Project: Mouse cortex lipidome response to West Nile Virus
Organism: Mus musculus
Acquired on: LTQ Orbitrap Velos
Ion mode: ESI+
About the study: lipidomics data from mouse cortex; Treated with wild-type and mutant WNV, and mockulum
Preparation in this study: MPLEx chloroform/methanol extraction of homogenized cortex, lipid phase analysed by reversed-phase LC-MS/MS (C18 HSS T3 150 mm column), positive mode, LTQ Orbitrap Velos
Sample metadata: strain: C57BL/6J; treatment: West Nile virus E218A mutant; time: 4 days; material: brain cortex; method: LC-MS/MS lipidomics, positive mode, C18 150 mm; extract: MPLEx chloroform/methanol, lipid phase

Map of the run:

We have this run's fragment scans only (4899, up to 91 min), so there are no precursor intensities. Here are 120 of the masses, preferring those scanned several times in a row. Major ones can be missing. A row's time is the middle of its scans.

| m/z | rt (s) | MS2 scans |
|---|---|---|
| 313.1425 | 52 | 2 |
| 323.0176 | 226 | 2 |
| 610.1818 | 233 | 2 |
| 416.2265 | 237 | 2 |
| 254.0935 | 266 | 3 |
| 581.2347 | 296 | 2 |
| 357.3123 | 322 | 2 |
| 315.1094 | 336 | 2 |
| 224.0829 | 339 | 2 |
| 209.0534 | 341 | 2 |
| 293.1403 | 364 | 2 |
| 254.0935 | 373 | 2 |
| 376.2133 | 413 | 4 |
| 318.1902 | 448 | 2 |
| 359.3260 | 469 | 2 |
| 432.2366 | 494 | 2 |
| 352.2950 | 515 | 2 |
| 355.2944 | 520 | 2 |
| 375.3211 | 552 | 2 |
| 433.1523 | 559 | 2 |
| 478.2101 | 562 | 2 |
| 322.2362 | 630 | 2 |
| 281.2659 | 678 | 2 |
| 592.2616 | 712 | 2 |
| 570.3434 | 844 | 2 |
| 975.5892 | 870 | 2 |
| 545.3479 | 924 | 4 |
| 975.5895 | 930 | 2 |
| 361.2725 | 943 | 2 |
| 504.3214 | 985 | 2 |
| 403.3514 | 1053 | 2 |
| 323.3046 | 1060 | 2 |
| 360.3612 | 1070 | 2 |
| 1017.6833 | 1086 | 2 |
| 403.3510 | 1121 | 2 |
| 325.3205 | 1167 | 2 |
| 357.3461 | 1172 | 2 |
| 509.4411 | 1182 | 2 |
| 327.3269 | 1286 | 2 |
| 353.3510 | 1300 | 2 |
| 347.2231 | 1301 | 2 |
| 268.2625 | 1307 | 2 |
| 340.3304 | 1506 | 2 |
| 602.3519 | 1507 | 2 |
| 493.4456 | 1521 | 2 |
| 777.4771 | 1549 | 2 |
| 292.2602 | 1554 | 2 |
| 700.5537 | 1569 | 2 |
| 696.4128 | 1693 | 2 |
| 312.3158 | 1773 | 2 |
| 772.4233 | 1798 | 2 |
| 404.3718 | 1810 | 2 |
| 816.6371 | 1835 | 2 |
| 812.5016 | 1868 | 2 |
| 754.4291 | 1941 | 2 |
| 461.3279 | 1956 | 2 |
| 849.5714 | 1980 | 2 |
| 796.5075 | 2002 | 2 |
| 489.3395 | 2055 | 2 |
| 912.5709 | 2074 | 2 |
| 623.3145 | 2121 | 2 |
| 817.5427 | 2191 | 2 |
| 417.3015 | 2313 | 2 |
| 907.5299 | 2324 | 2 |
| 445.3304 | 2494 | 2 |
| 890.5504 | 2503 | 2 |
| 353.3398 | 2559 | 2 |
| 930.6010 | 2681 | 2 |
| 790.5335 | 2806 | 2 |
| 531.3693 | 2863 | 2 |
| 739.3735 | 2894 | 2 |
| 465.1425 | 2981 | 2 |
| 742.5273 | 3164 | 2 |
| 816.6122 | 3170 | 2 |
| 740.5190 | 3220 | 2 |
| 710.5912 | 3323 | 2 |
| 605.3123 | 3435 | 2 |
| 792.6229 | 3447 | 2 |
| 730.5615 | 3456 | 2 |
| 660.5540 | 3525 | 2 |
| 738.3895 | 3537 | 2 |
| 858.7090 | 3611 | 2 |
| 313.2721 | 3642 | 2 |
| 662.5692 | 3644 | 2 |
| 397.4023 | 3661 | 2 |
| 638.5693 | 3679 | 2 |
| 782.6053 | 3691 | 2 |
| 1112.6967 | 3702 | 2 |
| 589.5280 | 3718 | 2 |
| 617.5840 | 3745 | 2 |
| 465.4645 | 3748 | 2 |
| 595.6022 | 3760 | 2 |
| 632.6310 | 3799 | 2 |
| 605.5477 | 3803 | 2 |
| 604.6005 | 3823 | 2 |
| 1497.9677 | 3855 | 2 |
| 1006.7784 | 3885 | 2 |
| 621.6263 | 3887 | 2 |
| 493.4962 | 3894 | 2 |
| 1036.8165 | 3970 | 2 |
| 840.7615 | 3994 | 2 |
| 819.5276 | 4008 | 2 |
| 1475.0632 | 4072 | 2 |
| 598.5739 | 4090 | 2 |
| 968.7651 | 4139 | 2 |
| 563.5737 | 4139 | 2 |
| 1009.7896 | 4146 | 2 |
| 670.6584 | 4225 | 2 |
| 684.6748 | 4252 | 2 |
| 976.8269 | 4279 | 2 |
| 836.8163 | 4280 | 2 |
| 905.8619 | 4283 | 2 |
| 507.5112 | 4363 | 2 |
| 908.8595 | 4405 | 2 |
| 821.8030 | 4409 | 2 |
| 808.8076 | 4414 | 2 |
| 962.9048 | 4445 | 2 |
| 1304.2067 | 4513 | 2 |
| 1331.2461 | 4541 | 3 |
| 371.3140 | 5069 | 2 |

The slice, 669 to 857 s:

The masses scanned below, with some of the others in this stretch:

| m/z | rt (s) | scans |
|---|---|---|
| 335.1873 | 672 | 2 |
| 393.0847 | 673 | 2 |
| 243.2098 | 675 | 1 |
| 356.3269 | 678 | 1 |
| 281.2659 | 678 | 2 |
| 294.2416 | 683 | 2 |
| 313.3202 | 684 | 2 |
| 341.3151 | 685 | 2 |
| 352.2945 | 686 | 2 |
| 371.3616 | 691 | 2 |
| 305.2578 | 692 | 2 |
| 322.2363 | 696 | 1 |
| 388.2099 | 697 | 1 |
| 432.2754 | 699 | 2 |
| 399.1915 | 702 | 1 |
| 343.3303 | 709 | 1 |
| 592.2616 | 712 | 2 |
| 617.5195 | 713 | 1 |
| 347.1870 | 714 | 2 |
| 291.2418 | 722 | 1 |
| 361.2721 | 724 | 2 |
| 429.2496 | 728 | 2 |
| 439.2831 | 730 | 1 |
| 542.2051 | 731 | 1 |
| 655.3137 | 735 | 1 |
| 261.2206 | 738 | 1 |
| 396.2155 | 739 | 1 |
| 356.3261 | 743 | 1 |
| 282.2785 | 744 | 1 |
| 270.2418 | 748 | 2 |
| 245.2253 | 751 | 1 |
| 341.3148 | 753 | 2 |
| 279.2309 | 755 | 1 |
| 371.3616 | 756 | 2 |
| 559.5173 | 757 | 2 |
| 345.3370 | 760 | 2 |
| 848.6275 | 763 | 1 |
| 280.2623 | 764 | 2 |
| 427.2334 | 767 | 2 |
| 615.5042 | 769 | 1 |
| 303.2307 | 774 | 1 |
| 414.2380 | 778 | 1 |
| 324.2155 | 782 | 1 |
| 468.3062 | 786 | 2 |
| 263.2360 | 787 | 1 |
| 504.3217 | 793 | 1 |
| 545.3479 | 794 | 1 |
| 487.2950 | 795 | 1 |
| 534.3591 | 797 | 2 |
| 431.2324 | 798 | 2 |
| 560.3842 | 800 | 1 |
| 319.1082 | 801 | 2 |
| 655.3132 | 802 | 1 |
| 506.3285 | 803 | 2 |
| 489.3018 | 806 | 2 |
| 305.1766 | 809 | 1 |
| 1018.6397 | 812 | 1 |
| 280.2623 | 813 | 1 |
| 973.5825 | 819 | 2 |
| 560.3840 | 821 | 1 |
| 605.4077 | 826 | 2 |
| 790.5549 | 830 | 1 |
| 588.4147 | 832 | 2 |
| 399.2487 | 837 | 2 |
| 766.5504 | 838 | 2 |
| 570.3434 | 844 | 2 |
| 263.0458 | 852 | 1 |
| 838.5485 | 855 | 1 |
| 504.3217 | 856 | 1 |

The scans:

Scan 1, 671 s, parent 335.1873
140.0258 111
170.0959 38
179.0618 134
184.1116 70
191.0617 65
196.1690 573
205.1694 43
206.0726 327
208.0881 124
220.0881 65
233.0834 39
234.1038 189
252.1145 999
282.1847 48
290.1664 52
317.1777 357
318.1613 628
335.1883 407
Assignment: C19H28ClN2O+; most likely C19H27ClN2O as [M+H]+. No structure assigned. Confidence 0.88.
Fragment ions:
140.0258 C7H7ClN+
179.0618 C11H12Cl+
184.1116 C13H14N+
191.0617 C12H12Cl+
196.1690 C12H22NO+
205.1694 C13H21N2+
206.0726 C12H13ClN+
208.0881 C12H15ClN+
220.0881 C13H15ClN+
234.1038 C14H17ClN+
252.1145 C14H19ClNO+
290.1664 C18H25ClN+
317.1777 C19H26ClN2+
318.1613 C19H25ClNO+
335.1883 precursor

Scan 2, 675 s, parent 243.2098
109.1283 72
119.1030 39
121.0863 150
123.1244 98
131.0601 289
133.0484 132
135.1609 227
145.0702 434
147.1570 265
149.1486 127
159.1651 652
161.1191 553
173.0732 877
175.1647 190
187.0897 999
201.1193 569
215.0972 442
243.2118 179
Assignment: No confident formula. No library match.

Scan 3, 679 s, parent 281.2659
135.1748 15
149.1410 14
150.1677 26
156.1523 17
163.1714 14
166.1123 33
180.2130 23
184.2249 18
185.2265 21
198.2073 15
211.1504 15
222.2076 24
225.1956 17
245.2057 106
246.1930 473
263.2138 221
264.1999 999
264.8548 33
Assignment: Best ion formula, uncertain: C18H34NO+. The selected precursor is its M+1 isotope peak.

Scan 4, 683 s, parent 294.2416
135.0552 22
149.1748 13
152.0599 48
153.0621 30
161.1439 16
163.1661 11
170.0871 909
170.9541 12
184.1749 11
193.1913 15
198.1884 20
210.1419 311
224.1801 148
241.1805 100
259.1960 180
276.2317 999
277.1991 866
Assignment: The ion is C18H32NO2+. This scan alone may not settle the call. Much of the strong signal is not assigned to this ion.

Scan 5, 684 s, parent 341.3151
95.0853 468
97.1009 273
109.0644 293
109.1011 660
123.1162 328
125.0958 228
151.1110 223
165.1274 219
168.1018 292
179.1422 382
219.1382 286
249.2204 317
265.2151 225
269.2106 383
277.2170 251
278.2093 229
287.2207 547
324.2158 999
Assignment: Low-mass fragments fit 125.0958 C8H13O+, 123.1162 C9H15+, 109.1011 C8H13+, 109.0644 C7H9O+, 97.1009 C7H13+, 95.0853 C7H11+. No confident formula. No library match.

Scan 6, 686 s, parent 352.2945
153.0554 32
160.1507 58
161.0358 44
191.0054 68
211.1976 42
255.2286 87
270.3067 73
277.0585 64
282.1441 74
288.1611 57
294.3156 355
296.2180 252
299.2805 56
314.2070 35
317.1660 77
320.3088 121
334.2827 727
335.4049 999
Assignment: Best ion formula, uncertain: C20H38N3O2+. This scan alone may not settle the call.

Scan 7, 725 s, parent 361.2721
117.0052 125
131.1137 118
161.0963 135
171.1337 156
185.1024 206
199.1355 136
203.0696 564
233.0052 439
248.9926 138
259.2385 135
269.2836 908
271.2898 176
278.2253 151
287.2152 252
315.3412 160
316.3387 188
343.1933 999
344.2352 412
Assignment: Best ion formula, uncertain: C23H37O3+. Much of the strong signal is not assigned to this ion.

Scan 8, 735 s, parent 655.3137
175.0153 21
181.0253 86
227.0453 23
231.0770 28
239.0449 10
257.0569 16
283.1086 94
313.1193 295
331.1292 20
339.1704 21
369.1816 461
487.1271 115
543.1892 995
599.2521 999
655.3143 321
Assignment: Neutral losses: C4H8 to 599.2521. Ranked ion formulas (unconfirmed): C40H44N2NaO5+ 0.21. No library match.

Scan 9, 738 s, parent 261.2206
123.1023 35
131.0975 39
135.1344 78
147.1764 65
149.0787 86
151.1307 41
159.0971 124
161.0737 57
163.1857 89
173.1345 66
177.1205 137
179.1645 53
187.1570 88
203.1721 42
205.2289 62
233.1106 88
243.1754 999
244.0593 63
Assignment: The ion is C18H29O+. This scan alone may not settle the call. Much of the strong signal is not assigned to this ion.

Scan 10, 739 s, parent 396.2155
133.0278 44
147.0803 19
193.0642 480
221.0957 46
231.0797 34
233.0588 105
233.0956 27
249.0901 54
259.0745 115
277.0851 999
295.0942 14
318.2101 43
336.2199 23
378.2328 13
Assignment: Ranked ion formulas (unconfirmed): C24H30NO4+ 0.18. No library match.

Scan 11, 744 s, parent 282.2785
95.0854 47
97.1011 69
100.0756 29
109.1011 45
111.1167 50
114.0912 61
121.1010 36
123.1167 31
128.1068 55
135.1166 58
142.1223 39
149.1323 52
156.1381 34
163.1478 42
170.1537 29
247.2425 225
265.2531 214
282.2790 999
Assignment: A weak lead: FA 18:1 amide, C18H35NO, [M+H]+. Confidence 0.50.
Fragment ions:
95.0854 C7H11+
97.1011 C7H13+
100.0756 C5H10NO+
109.1011 C8H13+
111.1167 C8H15+
114.0912 C6H12NO+
121.1010 C9H13+
123.1167 C9H15+
128.1068 C7H14NO+
135.1166 C10H15+
142.1223 C8H16NO+
149.1323 C11H17+
156.1381 C9H18NO+
170.1537 C10H20NO+
247.2425 C18H31+
265.2531 C18H33O+
282.2790 precursor

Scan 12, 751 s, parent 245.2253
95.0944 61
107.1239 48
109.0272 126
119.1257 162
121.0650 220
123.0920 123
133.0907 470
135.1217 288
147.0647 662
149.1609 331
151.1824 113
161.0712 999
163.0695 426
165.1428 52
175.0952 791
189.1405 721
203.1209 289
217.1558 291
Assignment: The ion is C18H29+. This scan alone may not settle the call. Much of the strong signal is not assigned to this ion.

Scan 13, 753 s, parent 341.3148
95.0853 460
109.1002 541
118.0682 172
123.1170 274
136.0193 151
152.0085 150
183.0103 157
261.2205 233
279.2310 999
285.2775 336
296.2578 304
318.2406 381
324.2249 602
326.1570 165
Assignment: Best ion formula, uncertain: C20H41N2O2+. This scan alone may not settle the call.

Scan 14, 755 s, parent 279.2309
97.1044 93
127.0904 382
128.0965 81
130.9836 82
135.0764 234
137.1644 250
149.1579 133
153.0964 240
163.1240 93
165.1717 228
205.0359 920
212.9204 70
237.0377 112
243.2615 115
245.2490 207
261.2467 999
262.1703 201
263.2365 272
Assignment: The ion is C18H31O2+. This scan alone may not settle the call. Much of the strong signal is not assigned to this ion.

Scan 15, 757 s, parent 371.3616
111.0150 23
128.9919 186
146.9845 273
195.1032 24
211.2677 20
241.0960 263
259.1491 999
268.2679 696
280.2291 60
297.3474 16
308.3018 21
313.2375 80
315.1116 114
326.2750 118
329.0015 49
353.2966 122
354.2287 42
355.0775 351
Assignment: Best ion formula, uncertain: C22H47N2O2+. This scan alone may not settle the call. Much of the strong signal is not assigned to this ion.

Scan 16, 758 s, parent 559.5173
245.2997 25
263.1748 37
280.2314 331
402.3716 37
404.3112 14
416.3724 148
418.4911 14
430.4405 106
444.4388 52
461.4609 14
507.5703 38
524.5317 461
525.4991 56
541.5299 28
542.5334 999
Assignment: Best ion formula, uncertain: C36H67N2O2+. This scan alone may not settle the call. Much of the strong signal is not assigned to this ion.

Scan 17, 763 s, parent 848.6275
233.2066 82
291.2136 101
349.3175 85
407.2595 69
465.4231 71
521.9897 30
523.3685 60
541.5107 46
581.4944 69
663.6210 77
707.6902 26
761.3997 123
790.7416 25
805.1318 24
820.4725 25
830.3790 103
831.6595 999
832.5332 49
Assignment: The ion is C42H90NO15+. This scan alone may not settle the call. Much of the strong signal is not assigned to this ion.

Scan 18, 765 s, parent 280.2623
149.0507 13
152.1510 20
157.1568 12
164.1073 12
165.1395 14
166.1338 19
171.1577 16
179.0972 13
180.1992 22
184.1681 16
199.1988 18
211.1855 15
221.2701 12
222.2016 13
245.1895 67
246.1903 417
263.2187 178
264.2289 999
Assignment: The ion is C18H34NO+. This scan alone may not settle the call. Much of the strong signal is not assigned to this ion.

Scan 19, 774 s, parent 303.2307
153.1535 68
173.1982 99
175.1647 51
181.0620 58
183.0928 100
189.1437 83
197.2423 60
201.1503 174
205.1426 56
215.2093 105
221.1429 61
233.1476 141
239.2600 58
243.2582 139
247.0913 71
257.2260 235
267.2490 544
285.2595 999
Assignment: Best ion formula, uncertain: C20H31O2+. Much of the strong signal is not assigned to this ion.

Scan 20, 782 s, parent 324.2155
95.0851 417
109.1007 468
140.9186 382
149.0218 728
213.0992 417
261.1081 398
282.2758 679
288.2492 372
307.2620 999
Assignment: Best ion formula, uncertain: C18H30NO4+. This scan alone may not settle the call.

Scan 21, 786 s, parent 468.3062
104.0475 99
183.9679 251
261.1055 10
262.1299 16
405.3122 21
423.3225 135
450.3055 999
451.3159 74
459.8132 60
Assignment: The ion is C22H47NO7P+. This scan alone may not settle the call. Much of the strong signal is not assigned to this ion.

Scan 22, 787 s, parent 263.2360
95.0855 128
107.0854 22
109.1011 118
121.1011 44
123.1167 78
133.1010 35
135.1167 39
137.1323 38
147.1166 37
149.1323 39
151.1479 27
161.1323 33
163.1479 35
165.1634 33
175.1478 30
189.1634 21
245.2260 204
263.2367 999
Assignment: The ion is C18H31O+. Confidence 1.00. Likely class: Fatty Acyls.
Fragment ions:
95.0855 C7H11+
107.0854 C8H11+
109.1011 C8H13+
121.1011 C9H13+
123.1167 C9H15+
133.1010 C10H13+
135.1167 C10H15+
137.1323 C10H17+
147.1166 C11H15+
149.1323 C11H17+
151.1479 C11H19+
161.1323 C12H17+
163.1479 C12H19+
165.1634 C12H21+
175.1478 C13H19+
189.1634 C14H21+
245.2260 C18H29+
263.2367 precursor

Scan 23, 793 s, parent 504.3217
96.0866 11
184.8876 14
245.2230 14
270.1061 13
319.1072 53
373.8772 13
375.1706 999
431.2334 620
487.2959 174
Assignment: Best ion formula, uncertain: C29H47NO4P+. Confidence 0.59.
Possible structures for C29H43O4P [M+NH4]+ (probability):
CC(C)(C)c1cc2c(c(C(C)(C)C)c1)OP(=O)(O)Oc1c(cc(C(C)(C)C)cc1C(C)(C)C)C2: 0.47
something else: 0.53
Fragment ions:
375.1706 C21H28O4P+
431.2334 C25H36O4P+
487.2959 C29H44O4P+

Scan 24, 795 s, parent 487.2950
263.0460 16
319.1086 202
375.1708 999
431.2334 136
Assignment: [M+H]+ of C29H43O4P; best candidate, uncertain: CC(C)(C)c1cc2c(c(C(C)(C)C)c1)OP(=O)(O)Oc1c(cc(C(C)(C)C)cc1C(C)(C)C)C2. Confidence 0.54. Likely class: Organic phosphoric acids and derivatives.
Possible structures for C29H43O4P [M+H]+ (probability):
CC(C)(C)c1cc2c(c(C(C)(C)C)c1)OP(=O)(O)Oc1c(cc(C(C)(C)C)cc1C(C)(C)C)C2: 0.54
CC(C)(C)c1ccc2c(C(C)(C)C)c1Cc1c(C(C)(C)C)ccc(c1C(C)(C)C)OP(=O)(O)O2: 0.04
COP1(=O)Oc2c(cc(C(C)(C)C)cc2C(C)(C)C)-c2cc(C(C)(C)C)cc(C(C)(C)C)c2O1: 0.04
CC(C)(C)c1cc2c(c(C(C)(C)C)c1)Cc1c(cc(C(C)(C)C)cc1C(C)(C)C)OP(=O)(O)O2: 0.04
something else: 0.34
Fragment ions:
319.1086 C17H20O4P+
375.1708 C21H28O4P+
431.2334 C25H36O4P+

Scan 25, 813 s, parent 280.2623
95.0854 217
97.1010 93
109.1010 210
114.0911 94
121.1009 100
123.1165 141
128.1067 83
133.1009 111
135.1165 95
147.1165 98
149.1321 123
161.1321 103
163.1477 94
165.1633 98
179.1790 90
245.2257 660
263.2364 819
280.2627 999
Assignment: A weak lead: FA 18:2 amide, C18H33NO, [M+H]+. Confidence 0.68.
Fragment ions:
95.0854 C7H11+
97.1010 C7H13+
109.1010 C8H13+
114.0911 C6H12NO+
121.1009 C9H13+
123.1165 C9H15+
128.1067 C7H14NO+
133.1009 C10H13+
135.1165 C10H15+
147.1165 C11H15+
149.1321 C11H17+
163.1477 C12H19+
165.1633 C12H21+
179.1790 C13H23+
245.2257 C18H29+
263.2364 C18H31O+
280.2627 precursor

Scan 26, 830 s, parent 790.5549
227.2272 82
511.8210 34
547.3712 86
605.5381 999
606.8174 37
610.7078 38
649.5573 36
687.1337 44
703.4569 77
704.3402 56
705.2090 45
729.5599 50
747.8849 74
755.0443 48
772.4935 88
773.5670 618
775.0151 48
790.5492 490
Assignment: Best ion formula, uncertain: C42H81NO10P+. This scan alone may not settle the call. Confidence 0.70.
Fragment ions:
605.5381 C38H71NO4+•
790.5492 precursor

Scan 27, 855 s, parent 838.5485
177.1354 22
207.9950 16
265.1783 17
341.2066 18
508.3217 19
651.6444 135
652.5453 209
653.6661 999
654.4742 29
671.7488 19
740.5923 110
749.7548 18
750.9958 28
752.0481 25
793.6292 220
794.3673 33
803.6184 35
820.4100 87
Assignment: Best ion formula, uncertain: C46H79NO10P+. The selected precursor is its M+2 isotope peak.

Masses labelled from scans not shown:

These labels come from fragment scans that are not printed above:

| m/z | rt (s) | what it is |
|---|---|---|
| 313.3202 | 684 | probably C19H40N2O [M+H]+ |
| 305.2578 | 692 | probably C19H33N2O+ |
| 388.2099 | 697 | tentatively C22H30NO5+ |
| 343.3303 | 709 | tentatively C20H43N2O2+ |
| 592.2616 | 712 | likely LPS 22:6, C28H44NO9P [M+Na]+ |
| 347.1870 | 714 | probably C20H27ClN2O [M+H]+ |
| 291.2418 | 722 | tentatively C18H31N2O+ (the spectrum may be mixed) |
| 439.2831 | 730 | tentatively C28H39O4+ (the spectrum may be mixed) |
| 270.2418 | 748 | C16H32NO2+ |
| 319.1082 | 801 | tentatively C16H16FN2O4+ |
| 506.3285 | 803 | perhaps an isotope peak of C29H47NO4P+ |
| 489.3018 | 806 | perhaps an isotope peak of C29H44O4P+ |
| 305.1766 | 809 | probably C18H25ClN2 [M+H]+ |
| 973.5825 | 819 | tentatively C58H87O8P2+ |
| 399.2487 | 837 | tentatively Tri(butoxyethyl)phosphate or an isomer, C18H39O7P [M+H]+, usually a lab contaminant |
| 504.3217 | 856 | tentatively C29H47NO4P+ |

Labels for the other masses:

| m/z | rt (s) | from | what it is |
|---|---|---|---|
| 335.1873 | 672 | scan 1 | probably C19H27ClN2O [M+H]+ |
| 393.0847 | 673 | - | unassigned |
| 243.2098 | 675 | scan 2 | unassigned |
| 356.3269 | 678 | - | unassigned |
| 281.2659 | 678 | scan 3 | perhaps an isotope peak of C18H34NO+ |
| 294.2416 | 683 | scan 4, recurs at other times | probably C18H32NO2+ (the spectrum may be mixed) (perhaps background, or a peak's tail) |
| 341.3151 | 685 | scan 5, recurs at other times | unassigned (perhaps background, or a peak's tail) |
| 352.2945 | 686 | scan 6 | tentatively C20H38N3O2+ |
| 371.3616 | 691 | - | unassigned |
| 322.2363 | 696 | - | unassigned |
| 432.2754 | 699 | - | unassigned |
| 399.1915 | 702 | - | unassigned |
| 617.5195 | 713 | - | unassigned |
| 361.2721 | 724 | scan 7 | tentatively C23H37O3+ (the spectrum may be mixed) |
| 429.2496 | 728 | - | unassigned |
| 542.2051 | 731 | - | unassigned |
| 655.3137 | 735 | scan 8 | unassigned |
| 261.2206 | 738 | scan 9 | probably C18H29O+ (the spectrum may be mixed) |
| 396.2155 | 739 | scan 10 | unassigned |
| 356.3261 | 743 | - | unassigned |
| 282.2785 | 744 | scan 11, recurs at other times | tentatively FA 18:1 amide, C18H35NO [M+H]+, usually a lab contaminant (perhaps background, or a peak's tail) |
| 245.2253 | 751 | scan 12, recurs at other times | probably C18H29+ (the spectrum may be mixed) (perhaps background, or a peak's tail) |
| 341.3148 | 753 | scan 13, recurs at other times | tentatively C20H41N2O2+ (perhaps background, or a peak's tail) |
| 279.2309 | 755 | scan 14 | probably C18H31O2+ (the spectrum may be mixed) |
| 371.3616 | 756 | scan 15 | tentatively C22H47N2O2+ (the spectrum may be mixed) |
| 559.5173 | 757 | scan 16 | tentatively C36H67N2O2+ (the spectrum may be mixed) |
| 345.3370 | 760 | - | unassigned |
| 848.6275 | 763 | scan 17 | probably C42H90NO15+ (the spectrum may be mixed) |
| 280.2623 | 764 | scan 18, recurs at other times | probably C18H34NO+ (the spectrum may be mixed) (perhaps background, or a peak's tail) |
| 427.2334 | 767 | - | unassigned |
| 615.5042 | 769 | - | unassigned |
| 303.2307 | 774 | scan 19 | tentatively C20H31O2+ (the spectrum may be mixed) |
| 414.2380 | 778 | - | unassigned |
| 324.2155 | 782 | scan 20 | tentatively C18H30NO4+ |
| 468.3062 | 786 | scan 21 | probably C22H47NO7P+ (the spectrum may be mixed) |
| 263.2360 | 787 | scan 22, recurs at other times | C18H31O+ (perhaps background, or a peak's tail) |
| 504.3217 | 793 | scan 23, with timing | probably [M+NH4]+ of the molecule that gives 487.2950 (C29H43O4P), usually a lab contaminant |
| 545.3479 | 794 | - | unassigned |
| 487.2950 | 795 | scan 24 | tentatively CC(C)(C)c1cc2c(c(C(C)(C)C)c1)OP(=O)(O)Oc1c(cc(C(C)(C)C)cc1C(C)(C)C)C2, C29H43O4P [M+H]+, usually a lab contaminant |
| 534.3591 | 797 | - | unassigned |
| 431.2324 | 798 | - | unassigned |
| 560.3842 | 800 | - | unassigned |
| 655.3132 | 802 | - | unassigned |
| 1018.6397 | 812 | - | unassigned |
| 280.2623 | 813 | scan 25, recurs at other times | tentatively FA 18:2 amide, C18H33NO [M+H]+ (perhaps background, or a peak's tail) |
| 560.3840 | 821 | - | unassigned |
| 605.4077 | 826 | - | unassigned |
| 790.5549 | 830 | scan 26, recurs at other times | tentatively C42H81NO10P+ (perhaps background, or a peak's tail) |
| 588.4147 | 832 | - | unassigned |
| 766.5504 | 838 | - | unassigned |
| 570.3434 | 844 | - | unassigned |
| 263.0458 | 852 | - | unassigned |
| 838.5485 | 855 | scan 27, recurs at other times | perhaps an isotope peak of C46H79NO10P+ (perhaps background, or a peak's tail) |

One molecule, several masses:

- At 795 s, 2 masses probably come from one molecule, tentatively CC(C)(C)c1cc2c(c(C(C)(C)C)c1)OP(=O)(O)Oc1c(cc(C(C)(C)C)cc1C(C)(C)C)C2 (C29H43O4P), usually a lab contaminant: 487.2950 [M+H]+ and 504.3217 [M+NH4]+.